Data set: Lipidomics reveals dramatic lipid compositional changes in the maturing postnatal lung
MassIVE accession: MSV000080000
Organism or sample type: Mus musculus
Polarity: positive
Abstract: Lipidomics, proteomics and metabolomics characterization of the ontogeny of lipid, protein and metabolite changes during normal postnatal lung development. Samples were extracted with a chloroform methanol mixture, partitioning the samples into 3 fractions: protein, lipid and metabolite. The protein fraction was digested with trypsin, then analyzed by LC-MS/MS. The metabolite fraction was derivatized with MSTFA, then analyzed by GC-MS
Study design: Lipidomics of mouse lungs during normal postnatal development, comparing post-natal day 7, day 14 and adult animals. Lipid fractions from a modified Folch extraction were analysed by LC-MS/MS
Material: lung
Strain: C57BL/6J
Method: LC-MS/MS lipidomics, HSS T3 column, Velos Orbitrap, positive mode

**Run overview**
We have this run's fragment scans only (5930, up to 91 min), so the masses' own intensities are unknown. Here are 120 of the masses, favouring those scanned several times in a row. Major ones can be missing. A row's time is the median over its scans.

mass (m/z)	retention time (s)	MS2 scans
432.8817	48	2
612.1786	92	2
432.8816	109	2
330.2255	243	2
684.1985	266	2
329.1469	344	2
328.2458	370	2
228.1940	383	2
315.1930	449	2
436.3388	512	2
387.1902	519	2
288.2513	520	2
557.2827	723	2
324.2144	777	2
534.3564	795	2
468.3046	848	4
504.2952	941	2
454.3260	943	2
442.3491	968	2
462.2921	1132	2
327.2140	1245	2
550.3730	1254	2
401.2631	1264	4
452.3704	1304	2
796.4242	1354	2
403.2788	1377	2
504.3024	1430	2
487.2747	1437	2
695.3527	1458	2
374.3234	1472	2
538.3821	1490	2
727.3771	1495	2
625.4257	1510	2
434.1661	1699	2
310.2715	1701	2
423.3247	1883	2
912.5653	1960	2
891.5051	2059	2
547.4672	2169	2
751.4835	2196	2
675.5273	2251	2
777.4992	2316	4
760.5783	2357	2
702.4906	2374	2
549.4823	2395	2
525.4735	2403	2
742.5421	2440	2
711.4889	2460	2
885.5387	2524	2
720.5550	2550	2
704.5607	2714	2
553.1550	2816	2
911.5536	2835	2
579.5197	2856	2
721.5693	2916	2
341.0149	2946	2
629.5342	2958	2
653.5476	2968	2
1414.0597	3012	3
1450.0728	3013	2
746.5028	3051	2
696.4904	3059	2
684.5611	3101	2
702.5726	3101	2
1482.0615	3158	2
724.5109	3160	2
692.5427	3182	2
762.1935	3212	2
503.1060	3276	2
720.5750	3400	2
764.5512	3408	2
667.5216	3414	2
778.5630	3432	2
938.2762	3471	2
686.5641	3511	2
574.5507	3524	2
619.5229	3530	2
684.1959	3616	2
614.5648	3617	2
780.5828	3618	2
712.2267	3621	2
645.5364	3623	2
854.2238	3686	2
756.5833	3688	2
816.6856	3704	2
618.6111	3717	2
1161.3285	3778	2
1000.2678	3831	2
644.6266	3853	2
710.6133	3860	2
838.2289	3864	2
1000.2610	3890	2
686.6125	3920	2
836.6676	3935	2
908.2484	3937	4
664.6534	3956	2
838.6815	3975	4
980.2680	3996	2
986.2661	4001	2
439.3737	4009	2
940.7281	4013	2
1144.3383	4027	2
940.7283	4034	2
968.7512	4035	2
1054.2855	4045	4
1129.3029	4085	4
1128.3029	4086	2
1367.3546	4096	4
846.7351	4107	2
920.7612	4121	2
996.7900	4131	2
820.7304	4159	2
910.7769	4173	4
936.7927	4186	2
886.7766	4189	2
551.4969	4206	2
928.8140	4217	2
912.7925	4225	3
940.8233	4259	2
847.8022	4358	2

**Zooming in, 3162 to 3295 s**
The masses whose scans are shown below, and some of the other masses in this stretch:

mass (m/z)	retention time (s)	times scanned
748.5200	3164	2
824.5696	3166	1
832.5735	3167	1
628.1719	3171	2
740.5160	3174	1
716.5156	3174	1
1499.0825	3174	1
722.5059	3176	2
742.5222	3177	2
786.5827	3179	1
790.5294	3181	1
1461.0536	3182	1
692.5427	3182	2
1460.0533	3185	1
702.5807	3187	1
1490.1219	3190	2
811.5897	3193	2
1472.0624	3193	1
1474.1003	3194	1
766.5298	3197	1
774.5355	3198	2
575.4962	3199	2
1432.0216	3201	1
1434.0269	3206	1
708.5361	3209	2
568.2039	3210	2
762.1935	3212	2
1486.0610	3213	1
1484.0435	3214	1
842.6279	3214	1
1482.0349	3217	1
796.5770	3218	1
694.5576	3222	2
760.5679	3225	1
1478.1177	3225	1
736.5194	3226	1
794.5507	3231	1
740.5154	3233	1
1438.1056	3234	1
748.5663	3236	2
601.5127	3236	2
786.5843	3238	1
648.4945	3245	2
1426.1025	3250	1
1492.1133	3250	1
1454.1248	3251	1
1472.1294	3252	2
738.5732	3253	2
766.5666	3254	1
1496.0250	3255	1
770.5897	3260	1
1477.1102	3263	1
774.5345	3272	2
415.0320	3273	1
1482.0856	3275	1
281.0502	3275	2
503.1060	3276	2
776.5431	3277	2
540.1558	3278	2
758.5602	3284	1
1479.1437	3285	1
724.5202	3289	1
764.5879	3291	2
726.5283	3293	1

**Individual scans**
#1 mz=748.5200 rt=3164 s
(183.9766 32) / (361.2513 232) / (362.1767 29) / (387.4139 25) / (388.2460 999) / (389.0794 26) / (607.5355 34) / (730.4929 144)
The ion is C43H75NO7P+. Class: Glycerophospholipids. A better scan would help confirm this.
Fragment ions: 361.2513: C26H33O+ | 388.2460: C23H34NO4+

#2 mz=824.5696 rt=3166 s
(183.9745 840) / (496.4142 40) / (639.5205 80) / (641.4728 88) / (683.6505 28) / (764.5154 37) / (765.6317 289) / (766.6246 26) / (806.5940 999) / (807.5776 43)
Tentative composition C46H83NO9P+. A better scan would help confirm this. Much of the strong signal is not assigned to this ion.

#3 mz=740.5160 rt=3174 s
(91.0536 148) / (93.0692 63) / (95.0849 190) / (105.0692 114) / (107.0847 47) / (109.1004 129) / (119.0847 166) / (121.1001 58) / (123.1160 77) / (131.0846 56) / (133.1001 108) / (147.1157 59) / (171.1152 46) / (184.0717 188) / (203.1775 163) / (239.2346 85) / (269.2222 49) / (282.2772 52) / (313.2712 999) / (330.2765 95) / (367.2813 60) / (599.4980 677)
The ion is C41H75NO8P+. Class: Glycerophospholipids.
Fragment ions: 91.0536: C7H7+ | 93.0692: C7H9+ | 95.0849: C7H11+ | 105.0692: C8H9+ | 107.0847: C8H11+ | 109.1004: C8H13+ | 119.0847: C9H11+ | 121.1001: C9H13+ | 123.1160: C9H15+ | 131.0846: C10H11+ | 133.1001: C10H13+ | 147.1157: C11H15+ | 171.1152: C13H15+ | 184.0717: C5H15NO4P+ | 203.1775: C15H23+ | 239.2346: C16H31O+ | 282.2772: C18H36NO+ | 313.2712: C19H37O3+ | 330.2765: C22H36NO+ | 367.2813: C22H39O4+ | 599.4980: C39H67O4+

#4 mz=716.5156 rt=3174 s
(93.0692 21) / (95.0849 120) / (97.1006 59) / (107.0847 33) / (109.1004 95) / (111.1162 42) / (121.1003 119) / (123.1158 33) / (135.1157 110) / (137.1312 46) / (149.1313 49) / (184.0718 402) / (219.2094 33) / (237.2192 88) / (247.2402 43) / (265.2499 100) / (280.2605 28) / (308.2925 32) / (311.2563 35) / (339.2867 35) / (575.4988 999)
The ion is C39H75NO8P+. Class: Glycerophospholipids.
Fragment ions: 95.0849: C7H11+ | 97.1006: C7H13+ | 109.1004: C8H13+ | 111.1162: C8H15+ | 121.1003: C9H13+ | 135.1157: C10H15+ | 137.1312: C10H17+ | 149.1313: C11H17+ | 184.0718: C5H15NO4P+ | 237.2192: C16H29O+ | 247.2402: C18H31+ | 265.2499: C18H33O+ | 575.4988: C37H67O4+

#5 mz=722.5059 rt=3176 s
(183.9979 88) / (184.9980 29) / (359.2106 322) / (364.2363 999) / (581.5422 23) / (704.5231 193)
The ion is C41H73NO7P+. Class: Glycerophospholipids. A better scan would help confirm this.

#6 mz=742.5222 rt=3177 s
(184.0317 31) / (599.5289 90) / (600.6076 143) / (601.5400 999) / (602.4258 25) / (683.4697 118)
Likely the lipid PE 36:4 (C41H74NO8P, [M+H]+). What was isolated is the M+2 isotope of that ion.

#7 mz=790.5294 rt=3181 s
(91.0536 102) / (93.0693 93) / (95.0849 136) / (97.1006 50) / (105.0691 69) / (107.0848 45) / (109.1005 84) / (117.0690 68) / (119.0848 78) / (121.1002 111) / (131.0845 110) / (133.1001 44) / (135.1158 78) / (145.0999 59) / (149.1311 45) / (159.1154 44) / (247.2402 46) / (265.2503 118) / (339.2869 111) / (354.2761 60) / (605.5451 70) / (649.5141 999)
Level 3: PE 40:7 | C45H76NO8P | [M+H]+. Sum composition; the individual chains are not resolved.
Fragment ions: 91.0536: C7H7+ | 93.0693: C7H9+ | 95.0849: C7H11+ | 97.1006: C7H13+ | 105.0691: C8H9+ | 107.0848: C8H11+ | 109.1005: C8H13+ | 117.0690: C9H9+ | 119.0848: C9H11+ | 121.1002: C9H13+ | 131.0845: C10H11+ | 133.1001: C10H13+ | 135.1158: C10H15+ | 145.0999: C11H13+ | 149.1311: C11H17+ | 159.1154: C12H15+ | 247.2402: C18H31+ | 265.2503: C18H33O+ | 339.2869: C21H39O3+ | 605.5451: C39H73O4+ | 649.5141: C43H69O4+

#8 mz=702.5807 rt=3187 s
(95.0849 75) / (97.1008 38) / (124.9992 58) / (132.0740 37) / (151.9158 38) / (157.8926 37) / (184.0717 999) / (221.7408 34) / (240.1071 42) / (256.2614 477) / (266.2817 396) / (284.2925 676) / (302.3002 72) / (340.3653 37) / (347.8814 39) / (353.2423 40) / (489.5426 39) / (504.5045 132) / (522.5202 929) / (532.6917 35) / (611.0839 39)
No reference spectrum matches. Formula: undetermined. Neutral losses: C6H12O6 to 522.5202. Fragments with one fitting formula: 95.0849 C7H11+.

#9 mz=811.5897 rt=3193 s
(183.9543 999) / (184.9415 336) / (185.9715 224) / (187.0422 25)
A weak lead: PE 40:5, C45H80NO8P, [M+NH4]+.

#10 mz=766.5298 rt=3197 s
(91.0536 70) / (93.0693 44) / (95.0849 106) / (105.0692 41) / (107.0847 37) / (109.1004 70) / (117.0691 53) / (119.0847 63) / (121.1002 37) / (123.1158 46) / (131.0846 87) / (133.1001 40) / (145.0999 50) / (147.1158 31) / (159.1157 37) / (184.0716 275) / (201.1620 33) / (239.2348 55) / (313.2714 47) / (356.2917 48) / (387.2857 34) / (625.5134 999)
The ion is C43H77NO8P+.

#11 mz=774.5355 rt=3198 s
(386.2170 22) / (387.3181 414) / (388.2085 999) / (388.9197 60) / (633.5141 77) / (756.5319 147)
The ion is C45H77NO7P+. A better scan would help confirm this.

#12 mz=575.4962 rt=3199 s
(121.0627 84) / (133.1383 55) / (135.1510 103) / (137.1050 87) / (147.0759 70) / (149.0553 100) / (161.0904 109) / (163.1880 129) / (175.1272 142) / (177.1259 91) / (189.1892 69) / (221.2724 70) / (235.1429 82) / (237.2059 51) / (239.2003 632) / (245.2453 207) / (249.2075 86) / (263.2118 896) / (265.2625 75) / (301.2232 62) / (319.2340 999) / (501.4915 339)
The ion is C37H67O4+. A better scan would help confirm this.

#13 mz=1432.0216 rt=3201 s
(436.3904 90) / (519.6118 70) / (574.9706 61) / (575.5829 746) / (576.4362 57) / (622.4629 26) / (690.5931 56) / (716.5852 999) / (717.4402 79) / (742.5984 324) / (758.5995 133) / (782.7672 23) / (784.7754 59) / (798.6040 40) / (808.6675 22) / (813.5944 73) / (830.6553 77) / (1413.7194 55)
Tentative composition C78H149N2O16P2+. Another ion of the same compound would help confirm this. Much of the strong signal is not assigned to this ion.

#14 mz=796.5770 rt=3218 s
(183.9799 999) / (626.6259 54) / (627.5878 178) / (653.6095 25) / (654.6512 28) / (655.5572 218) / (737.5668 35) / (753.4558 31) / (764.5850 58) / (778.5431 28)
Tentative composition C45H83NO8P+.

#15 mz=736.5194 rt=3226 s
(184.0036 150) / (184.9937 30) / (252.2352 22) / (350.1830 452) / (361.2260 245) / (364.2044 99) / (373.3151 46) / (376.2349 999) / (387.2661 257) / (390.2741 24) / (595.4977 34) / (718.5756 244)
Tentative composition C42H75NO7P+. Class: Glycerophospholipids. A better scan would help confirm this.
Fragment ions: 364.2044: C27H26N+ | 387.2661: C28H35O+

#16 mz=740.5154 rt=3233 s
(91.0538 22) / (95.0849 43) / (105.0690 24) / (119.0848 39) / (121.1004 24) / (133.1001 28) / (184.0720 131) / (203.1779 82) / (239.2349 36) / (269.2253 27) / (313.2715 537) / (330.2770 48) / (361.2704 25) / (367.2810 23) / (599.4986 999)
The ion is C41H75NO8P+. Class: Glycerophospholipids.
Fragment ions: 95.0849: C7H11+ | 184.0720: C5H15NO4P+ | 203.1779: C15H23+ | 313.2715: C19H37O3+ | 330.2770: C22H36NO+ | 599.4986: C39H67O4+

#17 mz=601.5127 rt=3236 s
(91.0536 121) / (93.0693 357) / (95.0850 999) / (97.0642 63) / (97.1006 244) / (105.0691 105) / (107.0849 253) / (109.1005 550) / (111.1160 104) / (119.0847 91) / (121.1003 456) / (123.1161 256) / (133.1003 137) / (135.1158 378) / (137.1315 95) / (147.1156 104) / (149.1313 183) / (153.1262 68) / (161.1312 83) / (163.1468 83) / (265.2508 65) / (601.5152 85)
Ion C39H69O4+, likely [M+H-H2O]+ of C39H70O5; structure open.
Fragment ions: 91.0536: C7H7+ | 93.0693: C7H9+ | 95.0850: C7H11+ | 97.0642: C6H9O+ | 97.1006: C7H13+ | 105.0691: C8H9+ | 107.0849: C8H11+ | 109.1005: C8H13+ | 111.1160: C8H15+ | 119.0847: C9H11+ | 121.1003: C9H13+ | 123.1161: C9H15+ | 133.1003: C10H13+ | 135.1158: C10H15+ | 137.1315: C10H17+ | 147.1156: C11H15+ | 149.1313: C11H17+ | 153.1262: C10H17O+ | 161.1312: C12H17+ | 163.1468: C12H19+ | 265.2508: C18H33O+ | 601.5152: C39H69O4+ (precursor)

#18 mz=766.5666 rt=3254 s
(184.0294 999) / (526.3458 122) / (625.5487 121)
Tentative composition C44H81NO7P+. A better scan would help confirm this.
Fragment ions: 625.5487: C42H73O3+

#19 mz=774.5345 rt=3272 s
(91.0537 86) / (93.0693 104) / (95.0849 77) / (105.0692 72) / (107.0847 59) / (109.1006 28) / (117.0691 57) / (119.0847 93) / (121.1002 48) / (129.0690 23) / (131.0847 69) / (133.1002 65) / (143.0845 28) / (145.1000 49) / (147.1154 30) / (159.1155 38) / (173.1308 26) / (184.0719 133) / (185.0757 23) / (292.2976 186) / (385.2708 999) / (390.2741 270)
The ion is C45H77NO7P+. Class: Glycerophospholipids.
Fragment ions: 91.0537: C7H7+ | 93.0693: C7H9+ | 95.0849: C7H11+ | 105.0692: C8H9+ | 107.0847: C8H11+ | 117.0691: C9H9+ | 119.0847: C9H11+ | 121.1002: C9H13+ | 131.0847: C10H11+ | 133.1002: C10H13+ | 145.1000: C11H13+ | 184.0719: C5H15NO4P+ | 292.2976: C20H38N+ | 385.2708: C25H37O3+ | 390.2741: C20H41NO4P+

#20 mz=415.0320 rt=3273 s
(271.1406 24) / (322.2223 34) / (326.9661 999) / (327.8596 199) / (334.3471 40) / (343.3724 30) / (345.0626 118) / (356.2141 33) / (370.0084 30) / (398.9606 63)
Likely inorganic or metal-containing ion. A better scan would help confirm this.

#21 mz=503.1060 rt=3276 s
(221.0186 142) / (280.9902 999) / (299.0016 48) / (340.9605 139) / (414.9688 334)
Likely siloxane background ion. A better scan would help confirm this.

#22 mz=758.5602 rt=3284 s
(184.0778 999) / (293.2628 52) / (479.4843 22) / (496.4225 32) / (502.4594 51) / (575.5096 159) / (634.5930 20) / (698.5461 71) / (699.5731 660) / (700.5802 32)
Tentative composition C42H81NO8P+. Much of the strong signal is not assigned to this ion.

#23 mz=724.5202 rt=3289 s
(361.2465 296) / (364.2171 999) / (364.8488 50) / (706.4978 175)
A weak lead: PE 36:3, C41H76NO8P, [M+H-H2O]+. A better scan would help confirm this.
Fragment ions: 361.2465: C19H38O4P+

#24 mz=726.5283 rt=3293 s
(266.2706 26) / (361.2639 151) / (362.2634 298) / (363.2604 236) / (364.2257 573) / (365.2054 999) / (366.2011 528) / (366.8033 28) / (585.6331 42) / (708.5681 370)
Tentative composition C41H75NO7P+. What was isolated is the M+2 isotope of that ion.

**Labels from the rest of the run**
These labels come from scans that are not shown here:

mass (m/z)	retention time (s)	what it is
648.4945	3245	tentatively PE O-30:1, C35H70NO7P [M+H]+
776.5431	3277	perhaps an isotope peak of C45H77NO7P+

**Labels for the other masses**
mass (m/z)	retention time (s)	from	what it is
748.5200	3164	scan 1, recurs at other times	probably C43H75NO7P+ (perhaps background, or a peak's tail)
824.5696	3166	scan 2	tentatively C46H83NO9P+ (the spectrum may be mixed)
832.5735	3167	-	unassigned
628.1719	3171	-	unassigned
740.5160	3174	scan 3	C41H75NO8P+
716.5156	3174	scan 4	C39H75NO8P+
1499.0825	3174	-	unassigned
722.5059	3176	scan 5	probably C41H73NO7P+
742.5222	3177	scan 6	perhaps an isotope peak of C41H75NO8P+
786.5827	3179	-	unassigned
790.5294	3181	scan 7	PE 40:7, C45H76NO8P [M+H]+
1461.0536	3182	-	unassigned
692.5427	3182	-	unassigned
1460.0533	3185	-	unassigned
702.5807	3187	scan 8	unassigned
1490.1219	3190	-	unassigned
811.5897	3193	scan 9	tentatively PE 40:5, C45H80NO8P [M+NH4]+
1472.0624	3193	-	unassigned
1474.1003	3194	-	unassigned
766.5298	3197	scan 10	probably C43H77NO8P+
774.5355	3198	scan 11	probably C45H77NO7P+
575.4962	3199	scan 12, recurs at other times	probably C37H67O4+ (perhaps background, or a peak's tail)
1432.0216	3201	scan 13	tentatively C78H149N2O16P2+ (the spectrum may be mixed)
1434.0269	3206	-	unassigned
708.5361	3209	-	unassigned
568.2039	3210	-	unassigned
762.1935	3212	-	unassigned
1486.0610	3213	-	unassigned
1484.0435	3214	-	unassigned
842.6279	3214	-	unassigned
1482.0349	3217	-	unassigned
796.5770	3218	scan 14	tentatively C45H83NO8P+
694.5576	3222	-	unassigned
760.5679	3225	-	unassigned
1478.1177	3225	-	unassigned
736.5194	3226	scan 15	tentatively C42H75NO7P+
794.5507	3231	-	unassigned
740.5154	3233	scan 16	C41H75NO8P+
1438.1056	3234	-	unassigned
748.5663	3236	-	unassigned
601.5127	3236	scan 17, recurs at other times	probably C39H70O5 [M+H-H2O]+ (perhaps background, or a peak's tail)
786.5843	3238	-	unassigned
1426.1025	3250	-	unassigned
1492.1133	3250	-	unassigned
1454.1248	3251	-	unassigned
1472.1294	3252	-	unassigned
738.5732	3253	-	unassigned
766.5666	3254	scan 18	tentatively C44H81NO7P+
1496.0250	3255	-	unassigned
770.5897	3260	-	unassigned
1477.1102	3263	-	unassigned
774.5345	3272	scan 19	C45H77NO7P+
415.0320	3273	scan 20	probably an inorganic or metal-containing ion
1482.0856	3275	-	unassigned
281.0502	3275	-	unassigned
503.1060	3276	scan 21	probably a siloxane background ion
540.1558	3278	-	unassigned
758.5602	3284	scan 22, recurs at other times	tentatively C42H81NO8P+ (the spectrum may be mixed) (perhaps background, or a peak's tail)
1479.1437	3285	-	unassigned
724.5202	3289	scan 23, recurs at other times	tentatively PE 36:3, C41H76NO8P [M+H-H2O]+ (perhaps background, or a peak's tail)
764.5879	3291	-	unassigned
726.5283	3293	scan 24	perhaps an isotope peak of C41H75NO7P+